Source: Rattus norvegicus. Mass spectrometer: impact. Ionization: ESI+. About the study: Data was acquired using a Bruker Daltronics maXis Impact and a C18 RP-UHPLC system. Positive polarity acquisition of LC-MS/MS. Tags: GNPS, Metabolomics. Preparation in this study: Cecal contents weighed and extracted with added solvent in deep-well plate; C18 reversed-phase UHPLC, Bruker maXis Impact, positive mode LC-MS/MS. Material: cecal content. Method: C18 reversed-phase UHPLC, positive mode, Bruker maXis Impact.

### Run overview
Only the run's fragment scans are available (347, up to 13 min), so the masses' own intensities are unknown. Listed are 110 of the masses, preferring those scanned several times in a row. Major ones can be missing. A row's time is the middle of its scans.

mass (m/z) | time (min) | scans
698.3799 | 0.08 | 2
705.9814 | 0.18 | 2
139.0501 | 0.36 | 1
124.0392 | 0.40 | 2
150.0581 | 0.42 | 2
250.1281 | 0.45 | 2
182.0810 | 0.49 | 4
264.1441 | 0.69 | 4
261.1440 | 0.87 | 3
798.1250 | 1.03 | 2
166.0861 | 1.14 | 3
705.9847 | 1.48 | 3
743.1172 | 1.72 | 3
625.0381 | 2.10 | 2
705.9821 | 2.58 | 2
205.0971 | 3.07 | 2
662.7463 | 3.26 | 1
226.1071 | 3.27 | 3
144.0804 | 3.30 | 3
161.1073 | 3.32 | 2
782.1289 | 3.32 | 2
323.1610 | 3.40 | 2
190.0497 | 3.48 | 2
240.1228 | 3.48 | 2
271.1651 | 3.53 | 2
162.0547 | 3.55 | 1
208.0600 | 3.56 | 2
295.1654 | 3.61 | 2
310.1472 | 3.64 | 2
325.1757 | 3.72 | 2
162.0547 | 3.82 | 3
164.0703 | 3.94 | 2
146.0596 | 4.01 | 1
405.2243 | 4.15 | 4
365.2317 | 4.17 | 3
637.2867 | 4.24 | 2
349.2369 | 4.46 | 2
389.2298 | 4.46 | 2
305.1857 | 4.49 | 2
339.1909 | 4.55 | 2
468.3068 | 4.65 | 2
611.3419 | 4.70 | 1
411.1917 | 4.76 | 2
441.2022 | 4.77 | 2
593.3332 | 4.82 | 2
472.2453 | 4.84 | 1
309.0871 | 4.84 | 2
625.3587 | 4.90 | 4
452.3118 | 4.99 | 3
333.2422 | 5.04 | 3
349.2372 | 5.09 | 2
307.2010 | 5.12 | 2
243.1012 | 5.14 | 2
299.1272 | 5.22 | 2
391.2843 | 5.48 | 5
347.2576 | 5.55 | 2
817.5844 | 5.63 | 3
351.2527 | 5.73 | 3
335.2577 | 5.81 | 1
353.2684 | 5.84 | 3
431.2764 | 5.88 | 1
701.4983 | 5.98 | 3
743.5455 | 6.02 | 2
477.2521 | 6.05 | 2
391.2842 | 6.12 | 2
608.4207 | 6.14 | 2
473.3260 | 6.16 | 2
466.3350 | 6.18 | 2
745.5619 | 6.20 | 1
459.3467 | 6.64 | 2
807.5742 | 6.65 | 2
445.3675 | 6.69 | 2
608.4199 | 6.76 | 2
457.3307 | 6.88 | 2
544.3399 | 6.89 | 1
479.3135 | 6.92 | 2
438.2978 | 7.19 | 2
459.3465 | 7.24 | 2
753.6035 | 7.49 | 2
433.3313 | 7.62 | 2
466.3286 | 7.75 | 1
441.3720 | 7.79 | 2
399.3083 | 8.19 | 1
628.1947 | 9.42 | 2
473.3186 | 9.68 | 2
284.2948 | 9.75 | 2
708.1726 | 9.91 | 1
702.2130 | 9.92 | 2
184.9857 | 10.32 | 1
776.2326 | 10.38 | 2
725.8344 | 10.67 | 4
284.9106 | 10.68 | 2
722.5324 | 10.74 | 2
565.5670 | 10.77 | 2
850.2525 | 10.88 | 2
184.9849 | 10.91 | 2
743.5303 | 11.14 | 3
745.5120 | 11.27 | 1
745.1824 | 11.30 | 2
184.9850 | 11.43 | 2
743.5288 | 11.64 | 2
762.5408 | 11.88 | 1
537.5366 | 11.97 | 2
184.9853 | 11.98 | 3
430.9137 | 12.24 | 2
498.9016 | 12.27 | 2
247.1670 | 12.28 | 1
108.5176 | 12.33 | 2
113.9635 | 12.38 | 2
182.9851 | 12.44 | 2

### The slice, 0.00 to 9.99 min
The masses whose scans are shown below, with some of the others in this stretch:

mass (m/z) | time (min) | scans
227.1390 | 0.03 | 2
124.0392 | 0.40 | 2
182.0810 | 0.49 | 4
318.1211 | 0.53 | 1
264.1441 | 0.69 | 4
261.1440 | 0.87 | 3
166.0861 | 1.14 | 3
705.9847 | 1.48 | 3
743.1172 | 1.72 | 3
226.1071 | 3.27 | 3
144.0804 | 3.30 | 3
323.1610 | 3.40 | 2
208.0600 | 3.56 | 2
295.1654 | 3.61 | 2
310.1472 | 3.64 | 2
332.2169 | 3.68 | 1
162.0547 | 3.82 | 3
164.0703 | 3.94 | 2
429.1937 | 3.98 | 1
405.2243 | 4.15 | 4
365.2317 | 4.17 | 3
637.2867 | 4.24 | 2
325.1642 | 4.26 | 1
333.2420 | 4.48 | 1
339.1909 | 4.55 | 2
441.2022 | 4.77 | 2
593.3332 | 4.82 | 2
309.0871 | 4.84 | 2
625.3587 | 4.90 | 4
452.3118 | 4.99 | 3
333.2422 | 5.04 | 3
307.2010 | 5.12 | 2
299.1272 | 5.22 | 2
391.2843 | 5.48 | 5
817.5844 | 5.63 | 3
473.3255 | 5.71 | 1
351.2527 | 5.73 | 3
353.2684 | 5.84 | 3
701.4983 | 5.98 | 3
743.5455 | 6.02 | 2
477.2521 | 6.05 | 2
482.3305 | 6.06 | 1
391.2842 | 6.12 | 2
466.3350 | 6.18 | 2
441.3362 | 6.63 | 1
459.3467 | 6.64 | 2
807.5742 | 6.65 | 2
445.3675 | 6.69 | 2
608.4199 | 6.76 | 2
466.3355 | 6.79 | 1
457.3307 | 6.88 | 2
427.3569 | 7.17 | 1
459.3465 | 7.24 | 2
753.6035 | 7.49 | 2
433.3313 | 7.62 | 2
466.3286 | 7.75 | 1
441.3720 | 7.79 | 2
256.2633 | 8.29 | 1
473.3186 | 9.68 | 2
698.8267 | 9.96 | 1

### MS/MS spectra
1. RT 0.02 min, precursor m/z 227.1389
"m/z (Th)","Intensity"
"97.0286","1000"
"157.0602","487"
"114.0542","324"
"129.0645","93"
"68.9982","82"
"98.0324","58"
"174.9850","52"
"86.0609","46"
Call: C11H19N2O3+; most likely C11H18N2O3 as [M+H]+. No structure assigned. The call may need more than this one scan. (p = 0.70).
Peak formulas, by exact mass: 157.0602 C6H9N2O3+ (C5H10 lost) | 114.0542 C5H8NO2+ | 97.0286 C5H5O2+

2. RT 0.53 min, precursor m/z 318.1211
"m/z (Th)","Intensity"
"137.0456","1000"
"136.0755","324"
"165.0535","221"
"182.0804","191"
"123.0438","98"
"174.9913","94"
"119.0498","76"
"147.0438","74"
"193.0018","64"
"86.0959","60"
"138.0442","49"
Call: By mass alone: 137.0456 C5H5N4O+, 136.0755 C8H10NO+, 123.0438 C7H7O2+, 86.0959 C5H12N+. Possible markers: 136.0755 (tyrosine immonium). No formula scored well. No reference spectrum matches.

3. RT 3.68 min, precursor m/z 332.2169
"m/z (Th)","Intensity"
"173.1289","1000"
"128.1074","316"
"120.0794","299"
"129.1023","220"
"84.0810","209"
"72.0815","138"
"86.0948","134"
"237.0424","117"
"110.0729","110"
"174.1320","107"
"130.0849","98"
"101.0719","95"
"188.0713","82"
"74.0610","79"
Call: C15H30N3O5+; most likely C15H29N3O5 as [M+H]+. No structure assigned. (p = 0.95).
Structure candidates for C15H29N3O5 [M+H]+, most likely first: Thr-Val-Ile, CCC(C)C(NC(=O)C(NC(=O)C(N)C(C)O)C(C)C)C(=O)O (0.19) | Thr-Val-Leu, CC(C)CC(NC(=O)C(NC(=O)C(N)C(C)O)C(C)C)C(=O)O (0.17) | something else (0.64)
Peak formulas, by exact mass: 173.1289 C8H17N2O2+ | 129.1023 C6H13N2O+ | 128.1074 C7H14NO+ | 84.0810 C5H10N+ | 72.0815 C4H10N+

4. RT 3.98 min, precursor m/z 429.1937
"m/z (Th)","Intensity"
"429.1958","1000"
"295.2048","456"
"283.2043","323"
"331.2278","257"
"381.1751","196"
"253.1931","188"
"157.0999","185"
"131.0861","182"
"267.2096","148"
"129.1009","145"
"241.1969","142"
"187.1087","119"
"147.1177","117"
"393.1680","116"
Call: No formula scored well. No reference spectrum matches.

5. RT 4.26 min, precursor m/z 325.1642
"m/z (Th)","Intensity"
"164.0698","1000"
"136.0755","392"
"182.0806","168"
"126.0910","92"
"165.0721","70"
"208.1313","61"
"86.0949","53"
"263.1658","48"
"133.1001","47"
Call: By mass alone: 136.0755 C8H10NO+, 126.0910 C7H12NO+. Possible markers: 136.0755 (tyrosine immonium). No formula scored well. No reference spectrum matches.

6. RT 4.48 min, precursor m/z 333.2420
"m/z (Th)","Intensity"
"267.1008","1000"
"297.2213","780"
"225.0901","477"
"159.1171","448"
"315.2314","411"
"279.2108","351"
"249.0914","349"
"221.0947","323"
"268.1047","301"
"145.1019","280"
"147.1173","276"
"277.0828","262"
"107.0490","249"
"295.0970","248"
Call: C21H33O3+; most likely C21H32O3 as [M+H]+. No structure assigned. (p = 0.81).
Peak formulas, by exact mass: 315.2314 C21H31O2+ (H2O lost) | 297.2213 C21H29O+ (2 H2O lost) | 279.2108 C21H27+ (3 H2O lost) | 159.1171 C12H15+ | 147.1173 C11H15+ | 145.1019 C11H13+ | 107.0490 C7H7O+

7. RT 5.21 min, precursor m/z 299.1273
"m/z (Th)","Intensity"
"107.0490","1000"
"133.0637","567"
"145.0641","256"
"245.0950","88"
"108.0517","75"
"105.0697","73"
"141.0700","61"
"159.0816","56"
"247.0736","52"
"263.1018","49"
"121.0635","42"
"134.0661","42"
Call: Tentative composition C18H19O4+. Another ion of the same compound would help confirm this. (p = 0.90).
Peak formulas, by exact mass: 245.0950 C18H13O+ (3 H2O lost) | 145.0641 C10H9O+ | 141.0700 C11H9+ | 133.0637 C9H9O+ | 107.0490 C7H7O+ | 105.0697 C8H9+

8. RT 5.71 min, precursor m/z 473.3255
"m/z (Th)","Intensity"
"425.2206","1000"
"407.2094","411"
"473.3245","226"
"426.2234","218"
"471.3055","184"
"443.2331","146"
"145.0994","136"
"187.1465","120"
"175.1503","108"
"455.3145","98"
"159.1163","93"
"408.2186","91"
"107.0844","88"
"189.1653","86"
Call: The ion is C29H45O5+. This scan alone may not settle the call. Some main peaks are unassigned, so the spectrum may be mixed.

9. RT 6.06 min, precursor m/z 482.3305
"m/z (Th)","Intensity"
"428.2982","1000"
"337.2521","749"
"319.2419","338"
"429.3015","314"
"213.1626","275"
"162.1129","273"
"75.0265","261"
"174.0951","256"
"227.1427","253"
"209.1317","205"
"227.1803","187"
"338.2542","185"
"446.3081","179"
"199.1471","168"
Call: Tentatively CSCCNC(=O)CCC(C)C1CCC2C3C(O)CC4CC(O)CCC4(C)C3CC(O)C12C (C27H47NO4S, [M+H]+). (p = 0.52). Likely class: Steroids and steroid derivatives.
Structure candidates for C27H47NO4S [M+H]+, most likely first: CSCCNC(=O)CCC(C)C1CCC2C3C(O)CC4CC(O)CCC4(C)C3CC(O)C12C (0.52) | CSCCNC(=O)CCC(C)C1CCC2C3C(O)C(O)C4CC(O)CCC4(C)C3CCC12C (0.09) | something else (0.39)
Peak formulas, by exact mass: 446.3081 C27H44NO2S+ (2 H2O lost) | 428.2982 C27H42NOS+ (3 H2O lost) | 337.2521 C24H33O+ | 319.2419 C24H31+ | 227.1427 C16H19O+ | 213.1626 C16H21+ | 209.1317 C16H17+ | 199.1471 C15H19+ | 174.0951 C8H16NOS+ | 162.1129 C7H16NO3+ | 75.0265 C3H7S+

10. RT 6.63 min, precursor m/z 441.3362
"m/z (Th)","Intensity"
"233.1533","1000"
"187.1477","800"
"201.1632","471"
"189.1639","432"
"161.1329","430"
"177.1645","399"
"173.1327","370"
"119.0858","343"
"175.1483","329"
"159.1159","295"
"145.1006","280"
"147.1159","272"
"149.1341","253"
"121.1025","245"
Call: The ion is C29H45O3+. (p = 1.00).
Peak formulas, by exact mass: 233.1533 C15H21O2+ | 201.1632 C15H21+ | 189.1639 C14H21+ | 187.1477 C14H19+ | 175.1483 C13H19+ | 173.1327 C13H17+ | 161.1329 C12H17+ | 159.1159 C12H15+ | 147.1159 C11H15+ | 145.1006 C11H13+ | 119.0858 C9H11+

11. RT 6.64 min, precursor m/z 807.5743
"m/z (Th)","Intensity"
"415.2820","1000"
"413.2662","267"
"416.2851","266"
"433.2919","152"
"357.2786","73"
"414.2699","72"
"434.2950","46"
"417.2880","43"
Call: The ion is C48H80NaO8+. (p = 1.00). Likely class: Steroids and steroid derivatives.
Peak formulas, by exact mass: 433.2919 C24H42NaO5+ | 357.2786 C24H37O2+

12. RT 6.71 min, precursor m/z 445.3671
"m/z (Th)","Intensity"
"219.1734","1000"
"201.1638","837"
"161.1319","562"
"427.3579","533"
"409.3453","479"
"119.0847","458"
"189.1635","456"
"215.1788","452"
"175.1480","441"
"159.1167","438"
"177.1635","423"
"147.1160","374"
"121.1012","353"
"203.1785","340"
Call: C29H49O3+; most likely C29H48O3 as [M+H]+. No structure assigned. (p = 0.72).
Peak formulas, by exact mass: 427.3579 C29H47O2+ (H2O lost) | 409.3453 C29H45O+ (2 H2O lost) | 219.1734 C15H23O+ | 215.1788 C16H23+ | 203.1785 C15H23+ | 201.1638 C15H21+ | 189.1635 C14H21+ | 177.1635 C13H21+ | 175.1480 C13H19+ | 161.1319 C12H17+ | 159.1167 C12H15+ | 147.1160 C11H15+ | 121.1012 C9H13+ | 119.0847 C9H11+

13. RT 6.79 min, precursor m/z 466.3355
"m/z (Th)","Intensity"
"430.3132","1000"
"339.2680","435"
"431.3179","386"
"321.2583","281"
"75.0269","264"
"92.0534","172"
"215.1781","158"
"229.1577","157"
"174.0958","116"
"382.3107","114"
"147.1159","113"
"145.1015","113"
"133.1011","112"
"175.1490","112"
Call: C27H48NO3S+; most likely C27H47NO3S as [M+H]+. No structure assigned. (p = 0.97). Likely class: Steroids and steroid derivatives.
Structure candidates for C27H47NO3S [M+H]+, most likely first: CSCCNC(=O)CCC(C)C1CCC2C3CCC4CC(O)CCC4(C)C3CC(O)C12C (0.55) | CSCCNC(=O)CCC(C)C1CCC2C3C(O)CC4CC(O)CCC4(C)C3CCC12C (0.06) | something else (0.39)
Peak formulas, by exact mass: 430.3132 C27H44NOS+ (2 H2O lost) | 382.3107 C26H40NO+ | 339.2680 C24H35O+ | 321.2583 C24H33+ | 229.1577 C16H21O+ | 215.1781 C16H23+ | 147.1159 C11H15+ | 145.1015 C11H13+ | 133.1011 C10H13+ | 92.0534 C3H10NS+ | 75.0269 C3H7S+

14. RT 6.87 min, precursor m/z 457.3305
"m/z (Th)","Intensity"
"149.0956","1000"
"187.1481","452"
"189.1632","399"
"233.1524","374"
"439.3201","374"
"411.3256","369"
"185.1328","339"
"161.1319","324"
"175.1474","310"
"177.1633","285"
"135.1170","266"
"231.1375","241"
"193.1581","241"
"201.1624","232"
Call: C29H45O4+; most likely C29H44O4 as [M+H]+. No structure assigned. (p = 0.85).
Structure candidates for C29H44O4 [M+H]+, most likely first: 30-Norhederagenin, C=C1CCC2(C(=O)O)CCC3(C)C(=CCC4C5(C)CCC(O)C(C)(CO)C5CCC43C)C2C1 (0.11) | CC(C)=CCCC1=C2C(CC3(C)C2CC(O)C2C4(C)CCC(O)C(C)C4CCC23C)OC1=O (0.04) | something else (0.85)
Peak formulas, by exact mass: 439.3201 C29H43O3+ (H2O lost) | 411.3256 C28H43O2+ (CH2O2 lost) | 233.1524 C15H21O2+ | 231.1375 C15H19O2+ | 201.1624 C15H21+ | 193.1581 C13H21O+ | 189.1632 C14H21+ | 187.1481 C14H19+ | 185.1328 C14H17+ | 177.1633 C13H21+ | 175.1474 C13H19+ | 161.1319 C12H17+ | 149.0956 C10H13O+ | 135.1170 C10H15+

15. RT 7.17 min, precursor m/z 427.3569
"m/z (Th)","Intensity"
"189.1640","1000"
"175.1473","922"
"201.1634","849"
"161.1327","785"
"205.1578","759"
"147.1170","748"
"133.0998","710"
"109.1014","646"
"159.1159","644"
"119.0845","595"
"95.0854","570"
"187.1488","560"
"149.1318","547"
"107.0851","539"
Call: The ion is C29H47O2+. (p = 1.00).
Peak formulas, by exact mass: 205.1578 C14H21O+ | 201.1634 C15H21+ | 189.1640 C14H21+ | 175.1473 C13H19+ | 161.1327 C12H17+ | 159.1159 C12H15+ | 149.1318 C11H17+ | 147.1170 C11H15+ | 119.0845 C9H11+ | 109.1014 C8H13+ | 107.0851 C8H11+ | 95.0854 C7H11+

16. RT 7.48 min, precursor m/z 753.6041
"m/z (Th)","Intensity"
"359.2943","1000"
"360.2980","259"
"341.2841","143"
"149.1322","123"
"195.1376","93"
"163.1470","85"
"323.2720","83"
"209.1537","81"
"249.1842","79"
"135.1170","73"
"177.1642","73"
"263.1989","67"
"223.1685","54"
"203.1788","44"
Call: The ion is C48H81O6+. (p = 1.00). Likely class: Steroids and steroid derivatives.
Peak formulas, by exact mass: 359.2943 C24H39O2+ | 341.2841 C24H37O+ | 323.2720 C24H35+ | 249.1842 C16H25O2+ | 223.1685 C14H23O2+ | 209.1537 C13H21O2+ | 203.1788 C15H23+ | 195.1376 C12H19O2+ | 177.1642 C13H21+ | 163.1470 C12H19+ | 149.1322 C11H17+ | 135.1170 C10H15+

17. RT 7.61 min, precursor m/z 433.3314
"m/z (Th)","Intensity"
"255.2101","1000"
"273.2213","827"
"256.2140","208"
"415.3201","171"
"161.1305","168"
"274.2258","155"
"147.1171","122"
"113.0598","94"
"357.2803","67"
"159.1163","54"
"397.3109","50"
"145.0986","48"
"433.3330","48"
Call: The ion is C27H45O4+. (p = 1.00).
Peak formulas, by exact mass: 433.3330 precursor | 415.3201 C27H43O3+ (H2O lost) | 397.3109 C27H41O2+ (2 H2O lost) | 273.2213 C19H29O+ | 255.2101 C19H27+ | 159.1163 C12H15+ | 147.1171 C11H15+ | 113.0598 C6H9O2+

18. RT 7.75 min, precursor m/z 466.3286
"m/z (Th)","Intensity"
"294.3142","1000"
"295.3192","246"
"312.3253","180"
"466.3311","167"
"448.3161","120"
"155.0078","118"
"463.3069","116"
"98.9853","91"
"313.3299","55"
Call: C23H49NO6P+; most likely C23H48NO6P as [M+H]+. No structure assigned. (p = 0.98).
Structure candidates for C23H48NO6P [M+H]+, most likely first: CCCCCCCCC=CCCCCCCCCNCCOP(=O)(O)OCC(O)CO (in silico) (0.09) | something else (0.91)
Peak formulas, by exact mass: 466.3311 precursor | 448.3161 C23H47NO5P+ (H2O lost) | 312.3253 C20H42NO+ | 294.3142 C20H40N+

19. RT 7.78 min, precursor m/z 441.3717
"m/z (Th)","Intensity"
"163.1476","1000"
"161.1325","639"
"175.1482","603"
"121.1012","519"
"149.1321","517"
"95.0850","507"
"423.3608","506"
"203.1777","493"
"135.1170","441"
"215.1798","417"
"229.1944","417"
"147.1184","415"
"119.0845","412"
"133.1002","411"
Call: The ion is C30H49O2+. (p = 1.00). Likely class: Prenol lipids.
Peak formulas, by exact mass: 423.3608 C30H47O+ (H2O lost) | 229.1944 C17H25+ | 215.1798 C16H23+ | 175.1482 C13H19+ | 163.1476 C12H19+ | 161.1325 C12H17+ | 149.1321 C11H17+ | 135.1170 C10H15+ | 133.1002 C10H13+ | 121.1012 C9H13+ | 119.0845 C9H11+ | 95.0850 C7H11+

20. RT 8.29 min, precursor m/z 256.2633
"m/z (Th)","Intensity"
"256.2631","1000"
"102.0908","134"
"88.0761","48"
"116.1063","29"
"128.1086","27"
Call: C16H34NO+; most likely C16H33NO as [M+H]+. No structure assigned. (p = 0.93).
Structure candidates for C16H33NO [M+H]+, most likely first: Palmitamide, CCCCCCCCCCCCCCCC(N)=O (0.32) | something else (0.68)
Peak formulas, by exact mass: 256.2631 precursor | 116.1063 C6H14NO+ | 102.0908 C5H12NO+ | 88.0761 C4H10NO+

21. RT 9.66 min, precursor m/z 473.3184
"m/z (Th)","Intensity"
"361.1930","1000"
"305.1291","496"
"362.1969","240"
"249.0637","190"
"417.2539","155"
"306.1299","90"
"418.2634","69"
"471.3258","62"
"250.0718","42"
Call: C29H46O3P+; most likely C29H45O3P as [M+H]+. No structure assigned. (p = 0.94). Likely class: Benzene and substituted derivatives.
Structure candidates for C29H45O3P [M+H]+, most likely first: CC(C)(C)c1ccc(OP(C)(=O)Oc2ccc(C(C)(C)C)cc2C(C)(C)C)c(C(C)(C)C)c1 (0.25) | bis(2,4-ditert-butylphenyl) methyl phosphite, COP(Oc1ccc(C(C)(C)C)cc1C(C)(C)C)Oc1ccc(C(C)(C)C)cc1C(C)(C)C (0.14) | Cc1cc(C(C)(C)C)c(OP(O)Oc2ccc(C(C)(C)C)cc2C(C)(C)C)c(C(C)(C)C)c1 (0.11) | something else (0.50)
Peak formulas, by exact mass: 417.2539 C25H38O3P+ (C4H8 lost) | 361.1930 C21H30O3P+ | 305.1291 C17H22O3P+

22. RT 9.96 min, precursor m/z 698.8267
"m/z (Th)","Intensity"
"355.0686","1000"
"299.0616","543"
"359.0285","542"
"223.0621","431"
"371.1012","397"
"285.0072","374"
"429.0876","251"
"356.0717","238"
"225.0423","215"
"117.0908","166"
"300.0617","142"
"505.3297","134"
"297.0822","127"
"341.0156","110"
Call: Reads as siloxane background ion. (p = 0.95)

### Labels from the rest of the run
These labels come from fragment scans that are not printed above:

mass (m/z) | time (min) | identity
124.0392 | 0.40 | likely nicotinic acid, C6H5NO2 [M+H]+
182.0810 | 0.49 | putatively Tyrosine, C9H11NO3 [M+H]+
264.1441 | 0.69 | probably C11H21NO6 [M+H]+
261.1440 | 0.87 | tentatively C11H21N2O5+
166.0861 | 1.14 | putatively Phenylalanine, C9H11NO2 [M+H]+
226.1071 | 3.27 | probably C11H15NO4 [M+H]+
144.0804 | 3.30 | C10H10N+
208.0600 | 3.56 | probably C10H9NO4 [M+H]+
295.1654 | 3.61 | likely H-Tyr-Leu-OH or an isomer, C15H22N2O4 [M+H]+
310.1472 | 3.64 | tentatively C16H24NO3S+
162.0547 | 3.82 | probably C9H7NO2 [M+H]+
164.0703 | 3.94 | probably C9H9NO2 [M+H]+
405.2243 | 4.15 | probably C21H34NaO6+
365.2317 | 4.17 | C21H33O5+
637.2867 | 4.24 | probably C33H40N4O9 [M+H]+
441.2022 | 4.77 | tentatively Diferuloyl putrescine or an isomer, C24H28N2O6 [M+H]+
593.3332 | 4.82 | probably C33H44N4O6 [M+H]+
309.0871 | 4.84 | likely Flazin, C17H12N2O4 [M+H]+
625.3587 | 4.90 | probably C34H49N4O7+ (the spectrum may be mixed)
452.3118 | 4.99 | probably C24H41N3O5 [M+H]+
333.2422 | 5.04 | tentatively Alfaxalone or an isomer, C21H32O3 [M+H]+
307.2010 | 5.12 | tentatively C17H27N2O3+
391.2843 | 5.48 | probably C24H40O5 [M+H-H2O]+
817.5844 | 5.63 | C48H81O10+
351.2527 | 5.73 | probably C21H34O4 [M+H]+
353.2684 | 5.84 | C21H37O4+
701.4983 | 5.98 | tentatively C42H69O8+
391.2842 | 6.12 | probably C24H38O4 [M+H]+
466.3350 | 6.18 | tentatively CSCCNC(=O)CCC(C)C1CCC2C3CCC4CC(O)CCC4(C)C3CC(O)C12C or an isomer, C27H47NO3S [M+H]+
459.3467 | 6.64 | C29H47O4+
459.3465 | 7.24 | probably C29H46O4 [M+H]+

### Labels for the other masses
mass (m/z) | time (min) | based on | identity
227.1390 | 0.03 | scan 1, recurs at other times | probably C11H18N2O3 [M+H]+ (perhaps background, or a peak's tail)
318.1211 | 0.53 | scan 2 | unlabelled
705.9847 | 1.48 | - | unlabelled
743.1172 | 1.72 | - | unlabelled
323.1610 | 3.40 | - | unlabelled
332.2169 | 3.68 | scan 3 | probably C15H29N3O5 [M+H]+
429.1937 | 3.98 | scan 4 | unlabelled
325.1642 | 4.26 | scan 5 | unlabelled
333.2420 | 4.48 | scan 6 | probably C21H32O3 [M+H]+
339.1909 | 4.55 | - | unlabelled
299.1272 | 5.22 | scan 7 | tentatively C18H19O4+
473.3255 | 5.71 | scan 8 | probably C29H45O5+ (the spectrum may be mixed)
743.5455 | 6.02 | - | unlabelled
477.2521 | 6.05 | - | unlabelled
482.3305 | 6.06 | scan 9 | tentatively CSCCNC(=O)CCC(C)C1CCC2C3C(O)CC4CC(O)CCC4(C)C3CC(O)C12C, C27H47NO4S [M+H]+
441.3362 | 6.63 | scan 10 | C29H45O3+
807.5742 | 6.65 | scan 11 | C48H80NaO8+
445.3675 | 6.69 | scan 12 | probably C29H48O3 [M+H]+
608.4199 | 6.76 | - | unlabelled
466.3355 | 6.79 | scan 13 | probably C27H47NO3S [M+H]+
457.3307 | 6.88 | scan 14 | probably C29H44O4 [M+H]+
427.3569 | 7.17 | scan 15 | C29H47O2+
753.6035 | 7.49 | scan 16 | C48H81O6+
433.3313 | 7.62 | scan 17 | C27H45O4+
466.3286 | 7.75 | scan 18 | probably C23H48NO6P [M+H]+
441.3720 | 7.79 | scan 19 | C30H49O2+
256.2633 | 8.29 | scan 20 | probably C16H33NO [M+H]+
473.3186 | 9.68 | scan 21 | probably C29H45O3P [M+H]+
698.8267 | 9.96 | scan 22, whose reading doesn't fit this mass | unlabelled